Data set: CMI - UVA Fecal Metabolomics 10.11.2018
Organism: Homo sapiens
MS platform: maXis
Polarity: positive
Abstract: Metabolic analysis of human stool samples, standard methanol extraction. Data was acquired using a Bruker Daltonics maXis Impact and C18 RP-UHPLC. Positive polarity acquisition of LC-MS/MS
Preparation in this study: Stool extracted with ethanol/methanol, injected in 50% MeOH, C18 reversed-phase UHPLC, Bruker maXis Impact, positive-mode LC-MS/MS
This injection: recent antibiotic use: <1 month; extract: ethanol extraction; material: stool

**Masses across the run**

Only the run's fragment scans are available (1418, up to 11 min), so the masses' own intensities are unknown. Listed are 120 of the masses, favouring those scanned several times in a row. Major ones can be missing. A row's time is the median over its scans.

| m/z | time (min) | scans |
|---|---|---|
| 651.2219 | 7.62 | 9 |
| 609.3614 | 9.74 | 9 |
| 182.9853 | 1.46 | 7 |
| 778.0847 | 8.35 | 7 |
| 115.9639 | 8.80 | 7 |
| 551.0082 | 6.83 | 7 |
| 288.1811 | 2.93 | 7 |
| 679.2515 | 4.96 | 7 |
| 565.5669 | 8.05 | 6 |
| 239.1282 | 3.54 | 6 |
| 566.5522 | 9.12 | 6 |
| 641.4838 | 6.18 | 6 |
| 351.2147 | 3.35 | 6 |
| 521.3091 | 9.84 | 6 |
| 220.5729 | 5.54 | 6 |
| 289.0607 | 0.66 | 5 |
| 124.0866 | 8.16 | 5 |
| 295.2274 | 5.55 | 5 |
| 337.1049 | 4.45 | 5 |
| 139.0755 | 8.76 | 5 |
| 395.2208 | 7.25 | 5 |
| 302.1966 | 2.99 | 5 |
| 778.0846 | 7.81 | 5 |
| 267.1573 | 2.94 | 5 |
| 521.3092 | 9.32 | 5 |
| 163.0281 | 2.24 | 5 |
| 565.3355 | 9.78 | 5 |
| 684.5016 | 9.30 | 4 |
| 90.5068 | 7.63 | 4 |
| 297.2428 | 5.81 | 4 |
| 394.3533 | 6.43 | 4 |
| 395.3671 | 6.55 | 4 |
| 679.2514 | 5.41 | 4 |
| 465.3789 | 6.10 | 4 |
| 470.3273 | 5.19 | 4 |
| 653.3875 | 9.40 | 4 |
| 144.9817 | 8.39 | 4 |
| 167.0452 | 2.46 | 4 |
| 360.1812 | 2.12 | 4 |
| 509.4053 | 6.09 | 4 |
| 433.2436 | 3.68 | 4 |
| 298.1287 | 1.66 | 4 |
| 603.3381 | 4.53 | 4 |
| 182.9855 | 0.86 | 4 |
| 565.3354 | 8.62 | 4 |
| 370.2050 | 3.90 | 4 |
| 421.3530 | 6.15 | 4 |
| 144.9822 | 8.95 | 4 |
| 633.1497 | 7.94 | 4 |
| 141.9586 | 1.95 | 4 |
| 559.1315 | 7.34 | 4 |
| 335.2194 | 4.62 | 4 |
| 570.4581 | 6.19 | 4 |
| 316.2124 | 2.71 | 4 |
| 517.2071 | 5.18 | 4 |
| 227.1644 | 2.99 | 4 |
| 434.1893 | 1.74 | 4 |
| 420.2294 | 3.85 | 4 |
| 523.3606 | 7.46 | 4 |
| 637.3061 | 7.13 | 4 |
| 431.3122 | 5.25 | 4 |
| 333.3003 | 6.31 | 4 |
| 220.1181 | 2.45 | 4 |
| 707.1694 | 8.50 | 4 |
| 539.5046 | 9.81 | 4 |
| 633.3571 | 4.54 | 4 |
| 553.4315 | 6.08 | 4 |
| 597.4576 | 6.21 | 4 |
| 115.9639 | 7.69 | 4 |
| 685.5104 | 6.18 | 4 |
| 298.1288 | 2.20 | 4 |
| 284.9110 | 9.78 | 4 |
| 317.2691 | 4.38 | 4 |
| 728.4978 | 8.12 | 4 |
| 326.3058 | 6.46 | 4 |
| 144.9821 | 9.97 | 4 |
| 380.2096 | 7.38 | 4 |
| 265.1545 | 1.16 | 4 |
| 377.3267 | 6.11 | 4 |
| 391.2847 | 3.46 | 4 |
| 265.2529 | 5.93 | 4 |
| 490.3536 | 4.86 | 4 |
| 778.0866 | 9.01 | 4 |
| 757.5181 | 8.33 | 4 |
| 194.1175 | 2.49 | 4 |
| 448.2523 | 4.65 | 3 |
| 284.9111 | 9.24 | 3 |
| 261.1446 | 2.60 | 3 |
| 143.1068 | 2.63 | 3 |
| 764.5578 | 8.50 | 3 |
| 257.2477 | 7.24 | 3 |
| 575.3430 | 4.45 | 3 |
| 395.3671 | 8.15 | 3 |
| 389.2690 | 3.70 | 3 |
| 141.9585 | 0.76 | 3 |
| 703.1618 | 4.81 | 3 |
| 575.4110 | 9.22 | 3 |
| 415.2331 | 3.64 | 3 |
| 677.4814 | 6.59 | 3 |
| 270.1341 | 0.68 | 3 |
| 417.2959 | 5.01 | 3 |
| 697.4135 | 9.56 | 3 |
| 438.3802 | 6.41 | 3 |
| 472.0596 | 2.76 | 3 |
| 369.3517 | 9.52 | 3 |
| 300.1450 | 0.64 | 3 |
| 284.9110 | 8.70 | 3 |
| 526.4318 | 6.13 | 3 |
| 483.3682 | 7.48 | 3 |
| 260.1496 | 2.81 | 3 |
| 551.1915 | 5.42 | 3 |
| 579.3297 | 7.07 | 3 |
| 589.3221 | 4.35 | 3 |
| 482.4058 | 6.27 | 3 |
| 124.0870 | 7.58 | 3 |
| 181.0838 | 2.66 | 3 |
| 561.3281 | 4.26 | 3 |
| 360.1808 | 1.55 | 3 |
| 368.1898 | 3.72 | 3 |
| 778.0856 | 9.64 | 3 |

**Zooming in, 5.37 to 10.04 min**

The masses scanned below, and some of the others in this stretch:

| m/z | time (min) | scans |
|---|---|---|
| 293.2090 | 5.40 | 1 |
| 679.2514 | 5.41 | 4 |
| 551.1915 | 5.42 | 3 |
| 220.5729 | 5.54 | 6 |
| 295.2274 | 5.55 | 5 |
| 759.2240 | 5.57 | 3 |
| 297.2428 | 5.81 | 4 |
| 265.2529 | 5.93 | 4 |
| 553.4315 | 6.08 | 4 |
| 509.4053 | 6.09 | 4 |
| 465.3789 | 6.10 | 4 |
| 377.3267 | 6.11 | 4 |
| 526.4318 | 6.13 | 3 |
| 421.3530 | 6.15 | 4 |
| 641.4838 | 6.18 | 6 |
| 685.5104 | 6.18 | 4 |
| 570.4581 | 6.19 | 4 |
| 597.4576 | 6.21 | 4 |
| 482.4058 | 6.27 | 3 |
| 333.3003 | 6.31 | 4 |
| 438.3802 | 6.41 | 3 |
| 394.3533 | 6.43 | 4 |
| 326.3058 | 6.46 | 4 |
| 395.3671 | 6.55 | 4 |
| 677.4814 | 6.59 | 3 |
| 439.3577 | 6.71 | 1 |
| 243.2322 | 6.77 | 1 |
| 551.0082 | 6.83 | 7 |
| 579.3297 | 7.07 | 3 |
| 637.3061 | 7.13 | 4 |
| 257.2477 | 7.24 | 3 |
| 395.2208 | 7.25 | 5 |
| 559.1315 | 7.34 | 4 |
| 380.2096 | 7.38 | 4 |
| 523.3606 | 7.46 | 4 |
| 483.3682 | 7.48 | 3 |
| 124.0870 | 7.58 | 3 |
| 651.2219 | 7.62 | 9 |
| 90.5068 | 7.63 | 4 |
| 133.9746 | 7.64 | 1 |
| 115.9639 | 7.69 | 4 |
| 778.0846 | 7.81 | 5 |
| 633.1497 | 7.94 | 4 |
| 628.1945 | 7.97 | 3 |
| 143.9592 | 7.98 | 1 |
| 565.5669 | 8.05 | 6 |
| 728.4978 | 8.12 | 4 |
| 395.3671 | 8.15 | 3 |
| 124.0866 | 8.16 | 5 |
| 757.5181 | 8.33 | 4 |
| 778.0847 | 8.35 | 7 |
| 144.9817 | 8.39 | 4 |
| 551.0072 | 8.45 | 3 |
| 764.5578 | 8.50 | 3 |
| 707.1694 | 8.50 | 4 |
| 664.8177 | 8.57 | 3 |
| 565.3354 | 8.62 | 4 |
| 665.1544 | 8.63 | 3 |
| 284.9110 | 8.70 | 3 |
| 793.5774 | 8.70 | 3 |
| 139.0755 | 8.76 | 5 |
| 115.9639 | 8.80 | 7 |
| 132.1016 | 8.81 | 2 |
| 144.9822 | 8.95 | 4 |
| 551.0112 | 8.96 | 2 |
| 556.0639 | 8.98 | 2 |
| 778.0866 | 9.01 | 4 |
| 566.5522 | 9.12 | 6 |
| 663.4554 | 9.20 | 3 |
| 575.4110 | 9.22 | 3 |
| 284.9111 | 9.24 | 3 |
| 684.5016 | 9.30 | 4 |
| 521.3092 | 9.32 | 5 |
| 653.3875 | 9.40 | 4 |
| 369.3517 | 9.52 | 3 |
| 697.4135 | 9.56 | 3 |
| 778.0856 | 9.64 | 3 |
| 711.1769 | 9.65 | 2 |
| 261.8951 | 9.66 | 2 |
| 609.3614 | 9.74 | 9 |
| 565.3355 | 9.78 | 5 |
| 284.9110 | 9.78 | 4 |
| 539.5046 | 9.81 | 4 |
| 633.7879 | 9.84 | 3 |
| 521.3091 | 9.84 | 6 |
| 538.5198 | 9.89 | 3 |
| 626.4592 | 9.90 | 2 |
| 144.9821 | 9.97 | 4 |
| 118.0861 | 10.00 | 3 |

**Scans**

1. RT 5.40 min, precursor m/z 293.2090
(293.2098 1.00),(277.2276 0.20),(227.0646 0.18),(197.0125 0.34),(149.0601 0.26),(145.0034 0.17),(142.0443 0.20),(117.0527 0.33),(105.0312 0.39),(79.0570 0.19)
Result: The ion is C16H30NaO3+. Another ion of the same compound would help confirm this. Much of the strong signal is not assigned to this ion.

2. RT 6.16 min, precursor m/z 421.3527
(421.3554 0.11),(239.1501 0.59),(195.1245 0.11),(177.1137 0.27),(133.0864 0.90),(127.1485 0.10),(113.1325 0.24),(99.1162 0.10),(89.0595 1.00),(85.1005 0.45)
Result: C23H49O6+; most likely C23H48O6 as [M+H]+. No structure assigned. Confidence 0.95. Class: Organooxygen compounds.
Structure candidates for C23H48O6 [M+H]+, most likely first:
  2-[2-[2-[2-(2-tridecoxyethoxy)ethoxy]ethoxy]ethoxy]ethanol, CCCCCCCCCCCCCOCCOCCOCCOCCOCCO: 46%
  CC(C)CC(C)CC(C)CC(C)COCCOCCOCCOCCOCCO: 4%
  CC(C)CC(C)CCCC(C)CCOCCOCCOCCOCCOCCO: 3%
  none of these: 47%

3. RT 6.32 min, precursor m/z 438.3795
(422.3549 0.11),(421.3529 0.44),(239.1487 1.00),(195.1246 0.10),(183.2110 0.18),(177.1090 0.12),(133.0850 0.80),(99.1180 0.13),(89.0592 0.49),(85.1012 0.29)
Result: C23H52NO6+; most likely C23H48O6 as [M+NH4]+. No structure assigned. Confidence 0.95. Class: Organooxygen compounds.

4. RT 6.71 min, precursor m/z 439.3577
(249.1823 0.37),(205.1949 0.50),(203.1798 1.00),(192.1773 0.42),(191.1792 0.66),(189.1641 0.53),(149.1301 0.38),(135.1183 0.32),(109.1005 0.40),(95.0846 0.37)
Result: The ion is C30H47O2+.

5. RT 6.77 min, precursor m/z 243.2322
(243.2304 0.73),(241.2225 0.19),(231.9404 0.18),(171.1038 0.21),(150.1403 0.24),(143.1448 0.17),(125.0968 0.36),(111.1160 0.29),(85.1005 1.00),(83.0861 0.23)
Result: Small ions: 83.0861 C6H11+. No confident formula. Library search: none.

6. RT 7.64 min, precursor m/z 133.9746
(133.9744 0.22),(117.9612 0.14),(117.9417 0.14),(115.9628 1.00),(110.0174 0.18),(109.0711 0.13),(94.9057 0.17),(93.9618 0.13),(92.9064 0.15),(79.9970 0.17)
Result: Likely inorganic or metal-containing ion. Confidence 0.65.

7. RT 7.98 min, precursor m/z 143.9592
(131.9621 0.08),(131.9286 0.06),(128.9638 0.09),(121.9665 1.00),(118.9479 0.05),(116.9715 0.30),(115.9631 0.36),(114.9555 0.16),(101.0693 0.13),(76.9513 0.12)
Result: Likely inorganic or metal-containing ion. Confidence 0.80.

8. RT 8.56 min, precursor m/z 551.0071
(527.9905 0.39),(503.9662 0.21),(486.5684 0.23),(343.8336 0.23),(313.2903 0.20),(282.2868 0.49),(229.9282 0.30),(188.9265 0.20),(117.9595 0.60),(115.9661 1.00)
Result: Likely inorganic or metal-containing ion. Confidence 0.65.

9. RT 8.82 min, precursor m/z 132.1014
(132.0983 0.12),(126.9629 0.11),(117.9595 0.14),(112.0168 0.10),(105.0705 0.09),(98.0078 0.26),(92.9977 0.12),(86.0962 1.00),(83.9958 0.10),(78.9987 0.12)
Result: Precursor loses CH2O2 to 86.0962. C6H14NO2+; most likely C6H13NO2 as [M+H]+. No structure assigned. Confidence 0.93. Class: Carboxylic acids and derivatives. This scan alone may not settle the call.
Structure candidates for C6H13NO2 [M+H]+, most likely first:
  Leucine, CC(C)CC(N)C(=O)O: 47%
  Isoleucine, CCC(C)C(N)C(=O)O: 6%
  none of these: 47%

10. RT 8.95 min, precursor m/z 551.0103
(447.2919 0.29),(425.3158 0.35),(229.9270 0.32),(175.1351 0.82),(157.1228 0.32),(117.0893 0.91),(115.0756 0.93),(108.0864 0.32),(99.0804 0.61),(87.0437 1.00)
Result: Small ions: 157.1228 C9H17O2+, 115.0756 C6H11O2+, 99.0804 C6H11O+, 87.0437 C4H7O2+. No confident formula. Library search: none.

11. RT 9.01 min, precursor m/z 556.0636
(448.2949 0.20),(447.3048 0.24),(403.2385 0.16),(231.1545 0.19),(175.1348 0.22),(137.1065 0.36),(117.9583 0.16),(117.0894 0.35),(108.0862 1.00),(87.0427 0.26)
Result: Best ion formula, uncertain: C22H18Cl2F6N3O3+. This scan alone may not settle the call. Much of the strong signal is not assigned to this ion.

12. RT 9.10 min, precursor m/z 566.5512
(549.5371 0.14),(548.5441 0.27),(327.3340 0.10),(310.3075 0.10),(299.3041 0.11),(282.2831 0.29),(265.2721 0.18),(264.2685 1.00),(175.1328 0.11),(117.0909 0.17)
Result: C36H72NO3+; most likely C36H71NO3 as [M+H]+. No structure assigned. Confidence 0.93. Class: Sphingolipids. This scan alone may not settle the call.

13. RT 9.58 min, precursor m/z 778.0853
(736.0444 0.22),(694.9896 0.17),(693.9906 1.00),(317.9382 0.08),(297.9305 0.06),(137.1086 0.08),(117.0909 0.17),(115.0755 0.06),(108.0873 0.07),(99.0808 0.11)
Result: Small ions: 117.0909 C6H13O2+, 115.0755 C6H11O2+, 99.0808 C6H11O+. No confident formula. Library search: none.

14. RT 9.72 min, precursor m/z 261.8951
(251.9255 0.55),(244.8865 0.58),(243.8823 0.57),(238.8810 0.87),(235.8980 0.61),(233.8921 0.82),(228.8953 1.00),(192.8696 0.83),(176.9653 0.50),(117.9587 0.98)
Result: Likely inorganic or metal-containing ion. Confidence 0.65.

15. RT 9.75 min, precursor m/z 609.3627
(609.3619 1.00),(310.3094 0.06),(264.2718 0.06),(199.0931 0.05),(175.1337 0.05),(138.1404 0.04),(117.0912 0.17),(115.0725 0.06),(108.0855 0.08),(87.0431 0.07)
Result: Small ions: 117.0912 C6H13O2+. No confident formula. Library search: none.

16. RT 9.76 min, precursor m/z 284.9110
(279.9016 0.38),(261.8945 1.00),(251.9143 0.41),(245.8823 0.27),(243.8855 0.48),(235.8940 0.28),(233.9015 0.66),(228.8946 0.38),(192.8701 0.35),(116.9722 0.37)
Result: Likely inorganic or metal-containing ion. Confidence 0.65.

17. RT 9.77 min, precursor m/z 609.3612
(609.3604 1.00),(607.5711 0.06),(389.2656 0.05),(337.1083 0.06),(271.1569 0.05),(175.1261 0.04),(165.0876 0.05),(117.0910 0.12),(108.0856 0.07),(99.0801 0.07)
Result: Small ions: 117.0910 C6H13O2+. No confident formula. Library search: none.

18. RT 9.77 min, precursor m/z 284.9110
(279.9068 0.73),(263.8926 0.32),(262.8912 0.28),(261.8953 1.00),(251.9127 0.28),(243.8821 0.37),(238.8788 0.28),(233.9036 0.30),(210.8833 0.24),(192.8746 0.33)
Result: Likely inorganic or metal-containing ion. Confidence 0.65.

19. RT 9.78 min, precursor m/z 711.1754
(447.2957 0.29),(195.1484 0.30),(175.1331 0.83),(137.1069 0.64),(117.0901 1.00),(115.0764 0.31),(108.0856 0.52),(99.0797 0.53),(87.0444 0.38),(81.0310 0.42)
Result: Small ions: 137.1069 C8H13N2+, 87.0444 C4H7O2+. No confident formula. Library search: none.

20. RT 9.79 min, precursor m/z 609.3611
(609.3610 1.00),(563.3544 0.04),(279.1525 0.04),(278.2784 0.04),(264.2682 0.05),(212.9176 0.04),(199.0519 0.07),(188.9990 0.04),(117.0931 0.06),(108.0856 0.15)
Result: Precursor loses CH2O2 to 563.3544. No confident formula. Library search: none.

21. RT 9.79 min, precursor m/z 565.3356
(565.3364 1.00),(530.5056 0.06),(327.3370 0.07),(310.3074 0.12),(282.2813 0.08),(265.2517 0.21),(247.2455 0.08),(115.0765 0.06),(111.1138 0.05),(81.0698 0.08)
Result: Small ions: 81.0698 C6H9+. No confident formula. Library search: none.

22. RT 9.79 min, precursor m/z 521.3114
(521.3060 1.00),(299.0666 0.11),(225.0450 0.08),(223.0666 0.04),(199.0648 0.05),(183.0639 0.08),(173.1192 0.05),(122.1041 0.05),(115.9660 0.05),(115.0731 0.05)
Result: Likely siloxane background ion. This scan alone may not settle the call. Confidence 0.77.

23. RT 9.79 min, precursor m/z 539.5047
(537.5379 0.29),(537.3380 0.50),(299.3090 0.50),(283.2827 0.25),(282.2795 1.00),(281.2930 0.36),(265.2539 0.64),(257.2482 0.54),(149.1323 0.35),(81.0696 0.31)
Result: Best ion formula, uncertain: C34H67O4+. Much of the strong signal is not assigned to this ion.

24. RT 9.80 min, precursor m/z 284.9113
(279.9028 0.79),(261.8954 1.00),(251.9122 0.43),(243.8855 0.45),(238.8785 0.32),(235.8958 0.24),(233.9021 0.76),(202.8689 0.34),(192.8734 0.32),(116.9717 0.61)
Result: Likely inorganic or metal-containing ion. Confidence 0.65.

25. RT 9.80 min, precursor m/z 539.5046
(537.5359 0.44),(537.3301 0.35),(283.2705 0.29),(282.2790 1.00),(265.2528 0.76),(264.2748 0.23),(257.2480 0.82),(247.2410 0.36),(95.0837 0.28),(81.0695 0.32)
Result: Best ion formula, uncertain: C34H67O4+. Much of the strong signal is not assigned to this ion.

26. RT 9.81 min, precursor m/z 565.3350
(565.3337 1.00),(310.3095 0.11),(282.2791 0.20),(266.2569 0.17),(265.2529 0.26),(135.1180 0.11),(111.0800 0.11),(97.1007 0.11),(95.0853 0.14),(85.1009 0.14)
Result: Small ions: 97.1007 C7H13+, 95.0853 C7H11+, 85.1009 C6H13+. No confident formula. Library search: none.

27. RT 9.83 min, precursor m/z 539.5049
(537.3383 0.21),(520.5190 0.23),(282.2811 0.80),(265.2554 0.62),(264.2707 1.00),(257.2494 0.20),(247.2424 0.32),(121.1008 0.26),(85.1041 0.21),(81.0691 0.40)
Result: The ion is C34H67O4+. This scan alone may not settle the call. Much of the strong signal is not assigned to this ion.

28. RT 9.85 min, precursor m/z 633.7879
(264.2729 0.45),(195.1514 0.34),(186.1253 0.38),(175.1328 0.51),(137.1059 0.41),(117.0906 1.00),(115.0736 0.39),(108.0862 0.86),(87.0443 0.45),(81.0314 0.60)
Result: Small ions: 87.0443 C4H7O2+. No confident formula. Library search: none.

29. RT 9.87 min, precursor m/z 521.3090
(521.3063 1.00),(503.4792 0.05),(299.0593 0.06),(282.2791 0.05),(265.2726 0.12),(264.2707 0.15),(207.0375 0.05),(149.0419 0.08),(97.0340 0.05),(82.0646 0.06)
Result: Small ions: 82.0646 C5H8N+. No confident formula. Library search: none.

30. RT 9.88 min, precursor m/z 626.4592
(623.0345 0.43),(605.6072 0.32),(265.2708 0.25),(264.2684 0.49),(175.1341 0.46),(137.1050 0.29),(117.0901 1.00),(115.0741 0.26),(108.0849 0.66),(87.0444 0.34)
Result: Small ions: 87.0444 C4H7O2+. No confident formula. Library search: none.

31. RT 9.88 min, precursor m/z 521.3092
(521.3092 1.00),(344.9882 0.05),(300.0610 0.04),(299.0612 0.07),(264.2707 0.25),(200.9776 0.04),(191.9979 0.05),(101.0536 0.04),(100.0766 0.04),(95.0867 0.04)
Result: No confident formula. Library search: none.

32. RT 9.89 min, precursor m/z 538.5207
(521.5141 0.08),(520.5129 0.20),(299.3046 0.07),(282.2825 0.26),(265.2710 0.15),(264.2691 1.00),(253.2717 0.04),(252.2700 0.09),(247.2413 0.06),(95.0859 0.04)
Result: Probably Cer 34:1;O2, C34H67NO3, as [M+H]+. Confidence 0.74.

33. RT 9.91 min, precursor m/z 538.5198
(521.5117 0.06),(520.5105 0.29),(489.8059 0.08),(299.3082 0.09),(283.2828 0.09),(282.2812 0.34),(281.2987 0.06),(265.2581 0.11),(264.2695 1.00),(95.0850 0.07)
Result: C34H68NO3+; most likely C34H67NO3 as [M+H]+. No structure assigned. This scan alone may not settle the call. Confidence 0.75.

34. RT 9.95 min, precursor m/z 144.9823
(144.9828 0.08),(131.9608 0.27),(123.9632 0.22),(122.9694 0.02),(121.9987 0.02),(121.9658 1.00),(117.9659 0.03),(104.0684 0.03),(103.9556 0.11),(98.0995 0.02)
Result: Likely inorganic or metal-containing ion. Confidence 0.80.

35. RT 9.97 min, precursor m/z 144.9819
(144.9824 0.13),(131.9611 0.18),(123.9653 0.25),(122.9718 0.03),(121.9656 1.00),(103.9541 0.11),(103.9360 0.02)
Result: Likely inorganic or metal-containing ion. Confidence 0.80.

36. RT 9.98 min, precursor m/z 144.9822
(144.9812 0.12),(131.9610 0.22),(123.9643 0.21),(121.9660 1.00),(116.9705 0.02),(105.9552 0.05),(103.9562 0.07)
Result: Likely inorganic or metal-containing ion. Confidence 0.80.

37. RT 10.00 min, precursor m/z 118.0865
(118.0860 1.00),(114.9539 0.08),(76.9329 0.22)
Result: Best ion formula, uncertain: C5H12NO2+.

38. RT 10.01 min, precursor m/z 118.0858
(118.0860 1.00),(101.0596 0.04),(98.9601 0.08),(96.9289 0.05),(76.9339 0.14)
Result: Precursor loses NH3 to 101.0596. Best ion formula, uncertain: C5H12NO2+. This scan alone may not settle the call.

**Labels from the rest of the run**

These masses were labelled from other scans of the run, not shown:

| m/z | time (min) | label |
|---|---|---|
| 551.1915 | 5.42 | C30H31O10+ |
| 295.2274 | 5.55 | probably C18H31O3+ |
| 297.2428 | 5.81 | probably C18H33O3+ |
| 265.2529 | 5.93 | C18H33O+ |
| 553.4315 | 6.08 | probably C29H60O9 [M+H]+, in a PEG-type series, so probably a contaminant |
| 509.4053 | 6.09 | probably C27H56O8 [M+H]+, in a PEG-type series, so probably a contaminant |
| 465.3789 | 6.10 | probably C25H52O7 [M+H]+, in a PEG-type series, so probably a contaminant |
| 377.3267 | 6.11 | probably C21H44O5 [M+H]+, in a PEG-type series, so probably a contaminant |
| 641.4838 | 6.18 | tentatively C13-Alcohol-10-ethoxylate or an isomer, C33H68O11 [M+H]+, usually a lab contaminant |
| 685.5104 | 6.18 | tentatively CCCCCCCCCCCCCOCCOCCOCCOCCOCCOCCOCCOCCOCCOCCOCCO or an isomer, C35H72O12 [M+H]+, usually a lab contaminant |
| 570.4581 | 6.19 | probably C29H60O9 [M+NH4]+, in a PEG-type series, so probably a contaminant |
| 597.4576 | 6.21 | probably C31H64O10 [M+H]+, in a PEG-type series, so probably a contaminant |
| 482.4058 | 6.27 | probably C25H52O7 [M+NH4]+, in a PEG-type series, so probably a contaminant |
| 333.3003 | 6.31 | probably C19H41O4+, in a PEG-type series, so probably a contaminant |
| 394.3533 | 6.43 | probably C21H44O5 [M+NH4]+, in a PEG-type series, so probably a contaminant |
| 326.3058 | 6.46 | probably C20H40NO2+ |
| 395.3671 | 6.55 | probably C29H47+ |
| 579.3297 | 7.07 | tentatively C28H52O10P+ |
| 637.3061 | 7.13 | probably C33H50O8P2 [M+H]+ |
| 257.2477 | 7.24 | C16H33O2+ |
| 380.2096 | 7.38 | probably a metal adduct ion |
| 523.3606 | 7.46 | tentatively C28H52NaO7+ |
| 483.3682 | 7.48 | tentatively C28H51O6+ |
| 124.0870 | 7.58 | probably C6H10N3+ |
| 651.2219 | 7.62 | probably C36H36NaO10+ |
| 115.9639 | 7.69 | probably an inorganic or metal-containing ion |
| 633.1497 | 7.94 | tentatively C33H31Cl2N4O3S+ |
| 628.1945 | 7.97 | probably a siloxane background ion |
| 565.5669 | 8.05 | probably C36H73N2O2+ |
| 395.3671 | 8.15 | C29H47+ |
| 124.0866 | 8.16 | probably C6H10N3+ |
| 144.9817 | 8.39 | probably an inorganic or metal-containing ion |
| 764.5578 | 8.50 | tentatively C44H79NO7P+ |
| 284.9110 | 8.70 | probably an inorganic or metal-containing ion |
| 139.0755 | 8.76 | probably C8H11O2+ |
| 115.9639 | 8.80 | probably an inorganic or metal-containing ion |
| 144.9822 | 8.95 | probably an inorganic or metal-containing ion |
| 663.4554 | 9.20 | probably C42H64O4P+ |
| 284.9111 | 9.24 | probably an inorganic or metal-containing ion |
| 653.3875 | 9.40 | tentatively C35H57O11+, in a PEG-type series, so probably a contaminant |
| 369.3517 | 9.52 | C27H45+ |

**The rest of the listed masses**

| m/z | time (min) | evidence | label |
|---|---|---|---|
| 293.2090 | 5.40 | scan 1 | probably C16H30NaO3+ (the spectrum may be mixed) |
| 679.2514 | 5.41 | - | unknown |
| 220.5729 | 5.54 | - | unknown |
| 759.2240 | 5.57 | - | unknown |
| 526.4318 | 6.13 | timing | probably [M+NH4]+ of the molecule that gives 509.4053 (C27H56O8), in a PEG-type series, so probably a contaminant |
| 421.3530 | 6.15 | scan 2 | probably C23H48O6 [M+H]+, in a PEG-type series, so probably a contaminant |
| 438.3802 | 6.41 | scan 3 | probably C23H48O6 [M+NH4]+, in a PEG-type series, so probably a contaminant |
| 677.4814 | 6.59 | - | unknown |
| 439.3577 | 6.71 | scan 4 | probably C30H47O2+ |
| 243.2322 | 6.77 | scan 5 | unknown |
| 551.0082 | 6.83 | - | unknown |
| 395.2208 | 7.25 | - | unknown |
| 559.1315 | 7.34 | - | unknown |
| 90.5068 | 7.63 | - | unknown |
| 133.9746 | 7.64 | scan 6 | probably an inorganic or metal-containing ion |
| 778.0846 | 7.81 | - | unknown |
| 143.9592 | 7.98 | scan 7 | probably an inorganic or metal-containing ion |
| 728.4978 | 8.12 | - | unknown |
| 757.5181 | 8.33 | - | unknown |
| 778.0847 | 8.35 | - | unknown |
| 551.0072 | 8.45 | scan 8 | probably an inorganic or metal-containing ion |
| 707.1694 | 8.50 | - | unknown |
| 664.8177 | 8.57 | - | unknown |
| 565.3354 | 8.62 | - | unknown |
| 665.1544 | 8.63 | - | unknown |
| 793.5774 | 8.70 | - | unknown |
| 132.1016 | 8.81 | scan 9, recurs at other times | probably C6H13NO2 [M+H]+ (perhaps background, or a peak's tail) |
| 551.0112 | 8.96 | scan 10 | unknown |
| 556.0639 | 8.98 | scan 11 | tentatively C22H18Cl2F6N3O3+ (the spectrum may be mixed) |
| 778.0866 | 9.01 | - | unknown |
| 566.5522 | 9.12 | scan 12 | probably C36H71NO3 [M+H]+ |
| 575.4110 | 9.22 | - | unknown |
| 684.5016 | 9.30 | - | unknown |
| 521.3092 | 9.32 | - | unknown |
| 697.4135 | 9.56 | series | probably a PEG-type polymer or detergent, one of a series with steps of C2H4O |
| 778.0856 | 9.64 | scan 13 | unknown |
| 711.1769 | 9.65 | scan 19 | unknown |
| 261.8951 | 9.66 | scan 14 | probably an inorganic or metal-containing ion |
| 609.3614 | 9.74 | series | probably a PEG-type polymer or detergent, one of a series with steps of C2H4O |
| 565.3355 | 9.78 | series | probably a PEG-type polymer or detergent, one of a series with steps of C2H4O |
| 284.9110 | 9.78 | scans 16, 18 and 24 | probably an inorganic or metal-containing ion |
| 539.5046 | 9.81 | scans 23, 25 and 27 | tentatively C34H67O4+ (the spectrum may be mixed) |
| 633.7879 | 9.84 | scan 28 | unknown |
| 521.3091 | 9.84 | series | probably a PEG-type polymer or detergent, one of a series with steps of C2H4O |
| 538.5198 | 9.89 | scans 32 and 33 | likely Cer 34:1;O2, C34H67NO3 [M+H]+ |
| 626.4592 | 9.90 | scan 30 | unknown |
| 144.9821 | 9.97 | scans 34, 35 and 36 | probably an inorganic or metal-containing ion |
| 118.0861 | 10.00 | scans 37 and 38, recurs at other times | tentatively C5H12NO2+ (perhaps background, or a peak's tail) |

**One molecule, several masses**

- At 6.09 min, 2 masses probably come from one molecule, C27H56O8, in a PEG-type series, so probably a contaminant: 509.4053 [M+H]+ and 526.4318 [M+NH4]+.